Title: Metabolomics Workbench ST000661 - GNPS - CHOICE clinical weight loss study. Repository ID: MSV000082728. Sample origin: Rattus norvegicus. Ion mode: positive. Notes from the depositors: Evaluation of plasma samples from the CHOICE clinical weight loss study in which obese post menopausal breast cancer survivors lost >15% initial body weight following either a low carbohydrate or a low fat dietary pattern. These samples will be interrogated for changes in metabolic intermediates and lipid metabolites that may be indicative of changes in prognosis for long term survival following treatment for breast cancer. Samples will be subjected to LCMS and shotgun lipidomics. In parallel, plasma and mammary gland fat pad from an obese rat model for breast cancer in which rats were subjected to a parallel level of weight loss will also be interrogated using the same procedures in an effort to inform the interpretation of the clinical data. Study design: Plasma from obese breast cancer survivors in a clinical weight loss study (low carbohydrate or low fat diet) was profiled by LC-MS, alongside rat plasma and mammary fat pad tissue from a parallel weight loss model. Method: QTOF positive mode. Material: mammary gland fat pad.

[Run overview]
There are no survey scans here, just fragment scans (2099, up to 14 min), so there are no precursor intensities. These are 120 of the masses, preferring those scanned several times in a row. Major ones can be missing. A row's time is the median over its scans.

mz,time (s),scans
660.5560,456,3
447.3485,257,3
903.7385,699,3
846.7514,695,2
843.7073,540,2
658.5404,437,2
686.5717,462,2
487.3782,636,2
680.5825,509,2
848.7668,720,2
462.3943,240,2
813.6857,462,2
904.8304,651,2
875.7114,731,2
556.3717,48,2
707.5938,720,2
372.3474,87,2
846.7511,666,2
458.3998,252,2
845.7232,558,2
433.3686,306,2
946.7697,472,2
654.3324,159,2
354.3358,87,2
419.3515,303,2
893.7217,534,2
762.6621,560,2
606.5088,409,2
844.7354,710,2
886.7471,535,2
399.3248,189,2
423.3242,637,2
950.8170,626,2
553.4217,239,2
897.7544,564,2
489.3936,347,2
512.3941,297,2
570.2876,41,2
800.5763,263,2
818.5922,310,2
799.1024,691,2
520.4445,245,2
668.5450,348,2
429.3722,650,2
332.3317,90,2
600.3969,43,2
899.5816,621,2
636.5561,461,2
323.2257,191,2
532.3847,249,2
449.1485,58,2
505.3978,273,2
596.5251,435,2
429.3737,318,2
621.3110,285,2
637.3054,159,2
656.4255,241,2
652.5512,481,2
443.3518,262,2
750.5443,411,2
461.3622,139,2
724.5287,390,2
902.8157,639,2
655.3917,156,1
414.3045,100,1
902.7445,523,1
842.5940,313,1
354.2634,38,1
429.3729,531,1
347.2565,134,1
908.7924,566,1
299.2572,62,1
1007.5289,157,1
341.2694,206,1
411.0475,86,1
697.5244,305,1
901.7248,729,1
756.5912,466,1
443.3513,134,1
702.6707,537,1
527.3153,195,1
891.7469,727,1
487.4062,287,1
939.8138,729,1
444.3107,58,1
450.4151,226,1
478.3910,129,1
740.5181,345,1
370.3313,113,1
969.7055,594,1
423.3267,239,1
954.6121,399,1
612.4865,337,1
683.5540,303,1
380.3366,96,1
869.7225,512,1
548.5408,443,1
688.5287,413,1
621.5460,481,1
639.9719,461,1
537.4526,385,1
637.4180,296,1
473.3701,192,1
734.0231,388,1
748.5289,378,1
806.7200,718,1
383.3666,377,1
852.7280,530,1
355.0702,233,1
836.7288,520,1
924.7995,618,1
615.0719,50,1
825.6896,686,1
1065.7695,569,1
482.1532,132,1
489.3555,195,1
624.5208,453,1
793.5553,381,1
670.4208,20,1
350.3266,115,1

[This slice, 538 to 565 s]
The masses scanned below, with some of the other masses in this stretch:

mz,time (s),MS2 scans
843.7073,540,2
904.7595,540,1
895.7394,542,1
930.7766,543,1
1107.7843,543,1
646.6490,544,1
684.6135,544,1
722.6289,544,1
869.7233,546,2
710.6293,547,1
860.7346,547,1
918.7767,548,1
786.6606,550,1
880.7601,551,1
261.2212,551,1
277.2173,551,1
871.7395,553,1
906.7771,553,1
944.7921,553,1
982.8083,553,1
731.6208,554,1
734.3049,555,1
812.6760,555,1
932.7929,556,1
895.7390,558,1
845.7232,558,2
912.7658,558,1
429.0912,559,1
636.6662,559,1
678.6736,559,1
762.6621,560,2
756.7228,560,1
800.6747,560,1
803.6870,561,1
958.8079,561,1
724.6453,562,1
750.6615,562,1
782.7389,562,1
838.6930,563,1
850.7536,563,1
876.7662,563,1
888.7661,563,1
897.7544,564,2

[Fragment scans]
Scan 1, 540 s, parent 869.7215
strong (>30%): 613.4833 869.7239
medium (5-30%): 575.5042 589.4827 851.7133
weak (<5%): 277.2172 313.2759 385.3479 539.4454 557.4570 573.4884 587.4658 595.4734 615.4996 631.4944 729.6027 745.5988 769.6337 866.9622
Likely formula C55H96O7 ([M+H]+, ion C55H97O7+). Class: Glycerolipids.
Peak assignments:
  277.2172 C18H29O2+
  313.2759 C19H37O3+
  385.3479 C27H45O+
  539.4454 C36H59O3+
  557.4570 C36H61O4+
  573.4884 C37H65O4+
  575.5042 C37H67O4+
  587.4658 C37H63O5+
  589.4827 C37H65O5+
  595.4734 C39H63O4+
  613.4833 C39H65O5+
  615.4996 C39H67O5+
  631.4944 C39H67O6+
  729.6027 C46H81O6+
  745.5988 C46H81O7+
  769.6337 C49H85O6+
  851.7133 C55H95O6+
  869.7239 C55H97O7+ precursor

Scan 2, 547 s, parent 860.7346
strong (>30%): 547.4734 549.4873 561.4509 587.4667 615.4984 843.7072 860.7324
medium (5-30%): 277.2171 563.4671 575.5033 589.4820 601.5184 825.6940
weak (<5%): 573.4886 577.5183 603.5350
Ion formula probably C53H98NO7+.
Peak assignments:
  277.2171 C18H29O2+
  547.4734 C35H63O4+
  549.4873 C35H65O4+
  561.4509 C35H61O5+
  563.4671 C35H63O5+
  573.4886 C37H65O4+
  575.5033 C37H67O4+
  577.5183 C37H69O4+
  587.4667 C37H63O5+
  589.4820 C37H65O5+
  601.5184 C39H69O4+
  603.5350 C39H71O4+
  615.4984 C39H67O5+
  825.6940 C53H93O6+
  843.7072 C53H95O7+
  860.7324 C53H98NO7+ precursor

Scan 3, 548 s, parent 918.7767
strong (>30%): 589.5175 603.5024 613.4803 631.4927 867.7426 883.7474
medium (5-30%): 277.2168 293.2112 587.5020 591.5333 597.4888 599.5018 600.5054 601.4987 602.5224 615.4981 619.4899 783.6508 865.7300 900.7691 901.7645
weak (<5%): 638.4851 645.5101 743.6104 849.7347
Ion formula probably C56H104NO8+.

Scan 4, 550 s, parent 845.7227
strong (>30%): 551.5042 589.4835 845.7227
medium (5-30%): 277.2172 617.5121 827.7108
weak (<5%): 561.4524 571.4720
Ion formula probably C53H97O7+.
Peak assignments:
  277.2172 C18H29O2+
  551.5042 C35H67O4+
  561.4524 C35H61O5+
  571.4720 C37H63O4+
  589.4835 C37H65O5+
  617.5121 C39H69O5+
  827.7108 C53H95O6+
  845.7227 C53H97O7+ precursor

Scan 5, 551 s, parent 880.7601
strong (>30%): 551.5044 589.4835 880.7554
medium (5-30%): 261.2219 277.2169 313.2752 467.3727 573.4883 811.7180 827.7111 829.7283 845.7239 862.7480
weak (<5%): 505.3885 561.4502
The ion is C53H102NO8+.

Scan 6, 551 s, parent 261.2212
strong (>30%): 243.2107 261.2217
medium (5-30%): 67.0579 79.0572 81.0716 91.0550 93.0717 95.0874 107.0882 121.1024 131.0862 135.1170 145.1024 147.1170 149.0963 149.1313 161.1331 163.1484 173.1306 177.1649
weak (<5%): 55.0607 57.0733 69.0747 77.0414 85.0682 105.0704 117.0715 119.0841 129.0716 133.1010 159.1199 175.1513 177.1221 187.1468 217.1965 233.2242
A weak lead: FA 18:3, C18H30O2, [M+H-H2O]+.
Peak assignments:
  91.0550 C7H7+
  105.0704 C8H9+
  121.1024 C9H13+
  131.0862 C10H11+
  133.1010 C10H13+
  135.1170 C10H15+
  145.1024 C11H13+
  147.1170 C11H15+
  149.0963 C10H13O+
  161.1331 C12H17+
  163.1484 C12H19+
  177.1649 C13H21+
  217.1965 C16H25+
  243.2107 C18H27+
  261.2217 C18H29O+ precursor

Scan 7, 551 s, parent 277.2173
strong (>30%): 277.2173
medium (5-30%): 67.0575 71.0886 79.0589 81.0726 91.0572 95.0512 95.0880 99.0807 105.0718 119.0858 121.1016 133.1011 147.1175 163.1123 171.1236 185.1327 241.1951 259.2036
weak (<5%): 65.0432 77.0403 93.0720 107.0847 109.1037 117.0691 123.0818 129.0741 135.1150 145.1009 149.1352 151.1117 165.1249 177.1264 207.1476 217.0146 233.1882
The ion is C18H29O2+.

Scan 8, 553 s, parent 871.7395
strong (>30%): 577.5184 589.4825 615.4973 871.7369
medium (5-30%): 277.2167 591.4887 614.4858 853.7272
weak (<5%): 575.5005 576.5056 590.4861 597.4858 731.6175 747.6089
Ion formula probably C55H99O7+.
Peak assignments:
  277.2167 C18H29O2+
  575.5005 C37H67O4+
  577.5184 C37H69O4+
  589.4825 C37H65O5+
  597.4858 C39H65O4+
  615.4973 C39H67O5+
  731.6175 C46H83O6+
  747.6089 C46H83O7+
  853.7272 C55H97O6+
  871.7369 C55H99O7+ precursor

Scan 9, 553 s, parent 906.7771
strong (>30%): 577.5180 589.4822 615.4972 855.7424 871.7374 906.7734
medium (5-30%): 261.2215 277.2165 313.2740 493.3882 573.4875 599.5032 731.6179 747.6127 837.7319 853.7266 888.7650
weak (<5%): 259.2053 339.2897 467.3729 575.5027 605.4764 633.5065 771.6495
Tentative: TG 52:3;O2 (C55H100O8, [M+NH4]+). (triacylglycerol).
Peak assignments:
  261.2215 C18H29O+
  277.2165 C18H29O2+
  313.2740 C19H37O3+
  339.2897 C21H39O3+
  573.4875 C37H65O4+
  575.5027 C37H67O4+
  577.5180 C37H69O4+
  589.4822 C37H65O5+
  871.7374 C55H99O7+
  888.7650 C55H102NO7+
  906.7734 C55H104NO8+ precursor

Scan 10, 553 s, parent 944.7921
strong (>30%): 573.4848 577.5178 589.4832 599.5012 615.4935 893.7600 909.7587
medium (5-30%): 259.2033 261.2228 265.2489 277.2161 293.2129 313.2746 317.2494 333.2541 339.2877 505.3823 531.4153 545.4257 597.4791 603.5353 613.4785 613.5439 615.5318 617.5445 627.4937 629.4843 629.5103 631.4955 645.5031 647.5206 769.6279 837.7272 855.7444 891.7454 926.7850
Likely the lipid HexCer 52:5;O2 (C58H105NO8, [M+H]+).
Peak assignments:
  261.2228 C18H29O+
  277.2161 C18H29O2+
  293.2129 C18H29O3+
  313.2746 C19H37O3+
  317.2494 C21H33O2+
  339.2877 C21H39O3+
  505.3823 C38H49+
  573.4848 C37H65O4+
  577.5178 C37H69O4+
  589.4832 C37H65O5+
  597.4791 C38H63NO4+•
  599.5012 C39H67O4+
  603.5353 C39H71O4+
  615.5318 C40H71O4+
  629.5103 C40H69O5+
  631.4955 C39H67O6+
  647.5206 C40H71O6+
  837.7272 C54H95NO5+•
  855.7444 C55H99O6+
  891.7454 C58H99O6+
  909.7587 C58H101O7+
  926.7850 C58H104NO7+

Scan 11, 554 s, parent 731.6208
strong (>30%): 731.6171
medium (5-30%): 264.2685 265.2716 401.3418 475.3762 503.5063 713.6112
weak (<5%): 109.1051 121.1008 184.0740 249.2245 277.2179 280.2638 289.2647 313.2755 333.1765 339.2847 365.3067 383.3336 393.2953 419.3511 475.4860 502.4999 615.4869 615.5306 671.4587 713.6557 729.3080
Losses from the precursor: H2O to 713.6112. Small ions: 121.1008 C9H13+. No formula scored well. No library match.

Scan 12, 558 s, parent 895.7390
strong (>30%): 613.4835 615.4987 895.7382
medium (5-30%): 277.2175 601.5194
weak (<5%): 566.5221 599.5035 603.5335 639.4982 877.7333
Ion formula probably C57H99O7+.
Peak assignments:
  277.2175 C18H29O2+
  599.5035 C39H67O4+
  601.5194 C39H69O4+
  603.5335 C39H71O4+
  613.4835 C39H65O5+
  615.4987 C39H67O5+
  639.4982 C41H67O5+
  877.7333 C57H97O6+
  895.7382 C57H99O7+ precursor

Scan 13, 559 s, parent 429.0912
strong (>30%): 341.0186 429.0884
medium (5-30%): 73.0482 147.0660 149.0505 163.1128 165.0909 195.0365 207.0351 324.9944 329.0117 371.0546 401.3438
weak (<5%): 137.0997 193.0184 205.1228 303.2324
Likely siloxane background ion.

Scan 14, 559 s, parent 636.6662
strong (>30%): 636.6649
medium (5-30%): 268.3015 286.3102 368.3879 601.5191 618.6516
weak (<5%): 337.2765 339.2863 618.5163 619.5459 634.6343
[M+H]+ of C42H85NO2; a weak lead is N-[(2S,3R)-3-hydroxyoctadecan-2-yl]tetracosanamide, CCCCCCCCCCCCCCCCCCCCCCCC(=O)NC(C)C(O)CCCCCCCCCCCCCCC or something close to it.
Peak assignments:
  268.3015 C18H38N+
  286.3102 C18H40NO+
  368.3879 C24H50NO+
  618.6516 C42H84NO+
  636.6649 C42H86NO2+ precursor

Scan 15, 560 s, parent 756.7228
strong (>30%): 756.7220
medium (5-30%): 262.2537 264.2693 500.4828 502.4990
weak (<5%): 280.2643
A weak lead: Cer 50:4;O2, C50H93NO3, [M+H]+.
Peak assignments:
  262.2537 C18H32N+
  264.2693 C18H34N+
  280.2643 C18H34NO+
  500.4828 C34H62NO+
  502.4990 C34H64NO+
  756.7220 C50H94NO3+ precursor

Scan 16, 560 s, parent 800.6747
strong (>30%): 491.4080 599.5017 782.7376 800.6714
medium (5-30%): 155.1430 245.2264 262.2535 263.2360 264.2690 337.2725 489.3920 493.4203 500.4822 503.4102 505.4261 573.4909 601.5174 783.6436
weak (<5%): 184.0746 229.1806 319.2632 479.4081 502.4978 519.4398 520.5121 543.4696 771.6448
The ion is C50H90NO6+. Class: Glycerolipids.
Peak assignments:
  155.1430 C10H19O+
  229.1806 C13H25O3+
  245.2264 C18H29+
  262.2535 C18H32N+
  263.2360 C18H31O+
  264.2690 C18H34N+
  319.2632 C21H35O2+
  337.2725 C21H37O3+
  479.4081 C30H55O4+
  489.3920 C31H53O4+
  491.4080 C31H55O4+
  500.4822 C34H62NO+
  502.4978 C34H64NO+
  503.4102 C32H55O4+
  505.4261 C32H57O4+
  519.4398 C33H59O4+
  520.5121 C34H66NO2+
  573.4909 C37H65O4+
  599.5017 C39H67O4+
  601.5174 C39H69O4+
  800.6714 C50H90NO6+ precursor

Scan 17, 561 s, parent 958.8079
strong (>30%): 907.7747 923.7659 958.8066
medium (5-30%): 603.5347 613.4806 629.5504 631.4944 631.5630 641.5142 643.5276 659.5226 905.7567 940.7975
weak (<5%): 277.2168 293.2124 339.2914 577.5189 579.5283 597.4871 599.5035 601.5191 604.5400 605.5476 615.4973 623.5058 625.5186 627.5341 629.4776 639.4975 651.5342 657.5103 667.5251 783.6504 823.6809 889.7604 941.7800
Ion formula probably C59H108NO8+.
Peak assignments:
  277.2168 C18H29O2+
  293.2124 C18H29O3+
  339.2914 C21H39O3+
  577.5189 C37H69O4+
  597.4871 C39H65O4+
  599.5035 C39H67O4+
  601.5191 C39H69O4+
  603.5347 C39H71O4+
  605.5476 C39H73O4+
  613.4806 C39H65O5+
  615.4973 C39H67O5+
  625.5186 C41H69O4+
  627.5341 C41H71O4+
  629.4776 C39H65O6+
  629.5504 C41H73O4+
  631.4944 C39H67O6+
  631.5630 C41H75O4+
  641.5142 C41H69O5+
  643.5276 C41H71O5+
  657.5103 C41H69O6+
  659.5226 C41H71O6+
  783.6504 C50H87O6+
  905.7567 C59H101O6+
  923.7659 C59H103O7+
  940.7975 C59H106NO7+
  941.7800 C59H105O8+
  958.8066 C59H108NO8+ precursor

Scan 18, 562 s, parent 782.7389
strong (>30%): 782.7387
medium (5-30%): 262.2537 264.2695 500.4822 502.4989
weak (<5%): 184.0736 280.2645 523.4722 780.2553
Likely formula C52H95NO3 ([M+H]+, ion C52H96NO3+).
Peak assignments:
  262.2537 C18H32N+
  264.2695 C18H34N+
  280.2645 C18H34NO+
  500.4822 C34H62NO+
  502.4989 C34H64NO+
  782.7387 C52H96NO3+ precursor

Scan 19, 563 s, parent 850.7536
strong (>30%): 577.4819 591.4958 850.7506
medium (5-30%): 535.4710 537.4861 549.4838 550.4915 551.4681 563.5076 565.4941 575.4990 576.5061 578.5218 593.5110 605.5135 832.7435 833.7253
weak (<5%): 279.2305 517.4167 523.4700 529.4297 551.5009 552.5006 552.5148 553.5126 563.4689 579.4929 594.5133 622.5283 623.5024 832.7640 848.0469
Ion formula probably C52H100NO7+.
Peak assignments:
  279.2305 C18H31O2+
  523.4700 C33H63O4+
  535.4710 C34H63O4+
  537.4861 C34H65O4+
  551.4681 C34H63O5+
  551.5009 C35H67O4+
  552.5006 C34H66NO4+
  563.4689 C35H63O5+
  563.5076 C36H67O4+
  577.4819 C36H65O5+
  591.4958 C37H67O5+
  593.5110 C37H69O5+
  594.5133 C36H68NO5+
  605.5135 C38H69O5+
  832.7435 C52H98NO6+
  833.7253 C52H97O7+
  850.7506 C52H100NO7+ precursor

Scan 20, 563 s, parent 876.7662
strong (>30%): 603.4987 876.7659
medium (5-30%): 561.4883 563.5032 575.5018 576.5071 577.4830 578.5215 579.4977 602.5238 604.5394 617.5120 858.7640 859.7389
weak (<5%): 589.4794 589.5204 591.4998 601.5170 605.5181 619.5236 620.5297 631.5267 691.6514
Likely formula C54H98O7 ([M+NH4]+, ion C54H102NO7+). Class: Glycerolipids.
Peak assignments:
  561.4883 C36H65O4+
  563.5032 C36H67O4+
  575.5018 C37H67O4+
  577.4830 C36H65O5+
  579.4977 C36H67O5+
  589.4794 C37H65O5+
  589.5204 C38H69O4+
  591.4998 C37H67O5+
  601.5170 C39H69O4+
  602.5238 C39H70O4+•
  603.4987 C38H67O5+
  604.5394 C39H72O4+•
  605.5181 C38H69O5+
  617.5120 C39H69O5+
  620.5297 C38H70NO5+
  631.5267 C40H71O5+
  859.7389 C54H99O7+
  876.7659 C54H102NO7+ precursor

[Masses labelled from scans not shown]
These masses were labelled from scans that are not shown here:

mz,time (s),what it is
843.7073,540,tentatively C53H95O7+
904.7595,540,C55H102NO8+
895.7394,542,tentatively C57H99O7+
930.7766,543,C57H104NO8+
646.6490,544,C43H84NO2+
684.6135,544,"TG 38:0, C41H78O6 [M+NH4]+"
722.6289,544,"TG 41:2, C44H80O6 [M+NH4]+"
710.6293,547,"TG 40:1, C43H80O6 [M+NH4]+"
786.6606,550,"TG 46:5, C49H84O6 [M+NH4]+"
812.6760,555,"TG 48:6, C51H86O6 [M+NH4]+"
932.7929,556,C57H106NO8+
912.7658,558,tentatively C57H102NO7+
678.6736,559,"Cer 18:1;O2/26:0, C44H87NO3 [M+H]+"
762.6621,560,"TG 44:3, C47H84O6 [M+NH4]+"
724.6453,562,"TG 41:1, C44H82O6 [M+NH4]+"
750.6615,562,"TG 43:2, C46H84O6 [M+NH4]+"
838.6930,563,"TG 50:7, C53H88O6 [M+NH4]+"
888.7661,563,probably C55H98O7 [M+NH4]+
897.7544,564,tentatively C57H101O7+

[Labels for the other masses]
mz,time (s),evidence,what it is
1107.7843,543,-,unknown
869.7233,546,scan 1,probably C55H96O7 [M+H]+
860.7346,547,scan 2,tentatively C53H98NO7+
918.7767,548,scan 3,tentatively C56H104NO8+
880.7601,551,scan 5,probably C53H102NO8+
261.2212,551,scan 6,"tentatively FA 18:3, C18H30O2 [M+H-H2O]+"
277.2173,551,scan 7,probably C18H29O2+
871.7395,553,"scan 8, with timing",probably [M+H-H2O]+ of the molecule that gives 906.7771 (tentatively TG 52:3;O2 or an isomer)
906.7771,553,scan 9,"tentatively TG 52:3;O2 or an isomer, C55H100O8 [M+NH4]+"
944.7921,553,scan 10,"likely HexCer 52:5;O2, C58H105NO8 [M+H]+"
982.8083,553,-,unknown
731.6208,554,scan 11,unknown
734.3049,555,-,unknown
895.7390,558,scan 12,tentatively C57H99O7+
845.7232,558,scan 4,tentatively C53H97O7+
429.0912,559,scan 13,probably a siloxane background ion
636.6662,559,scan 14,"tentatively N-[(2S,3R)-3-hydroxyoctadecan-2-yl]tetracosanamide or an isomer, C42H85NO2 [M+H]+"
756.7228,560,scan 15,"tentatively Cer 50:4;O2, C50H93NO3 [M+H]+"
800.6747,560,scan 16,C50H90NO6+
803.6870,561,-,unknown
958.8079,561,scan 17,tentatively C59H108NO8+
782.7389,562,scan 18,probably C52H95NO3 [M+H]+
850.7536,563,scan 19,tentatively C52H100NO7+
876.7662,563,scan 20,probably C54H98O7 [M+NH4]+

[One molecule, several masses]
- At 553 s, 2 masses probably come from one molecule, tentatively TG 52:3;O2 or an isomer (C55H100O8): 906.7771 [M+NH4]+ and 871.7395 [M+H-H2O]+.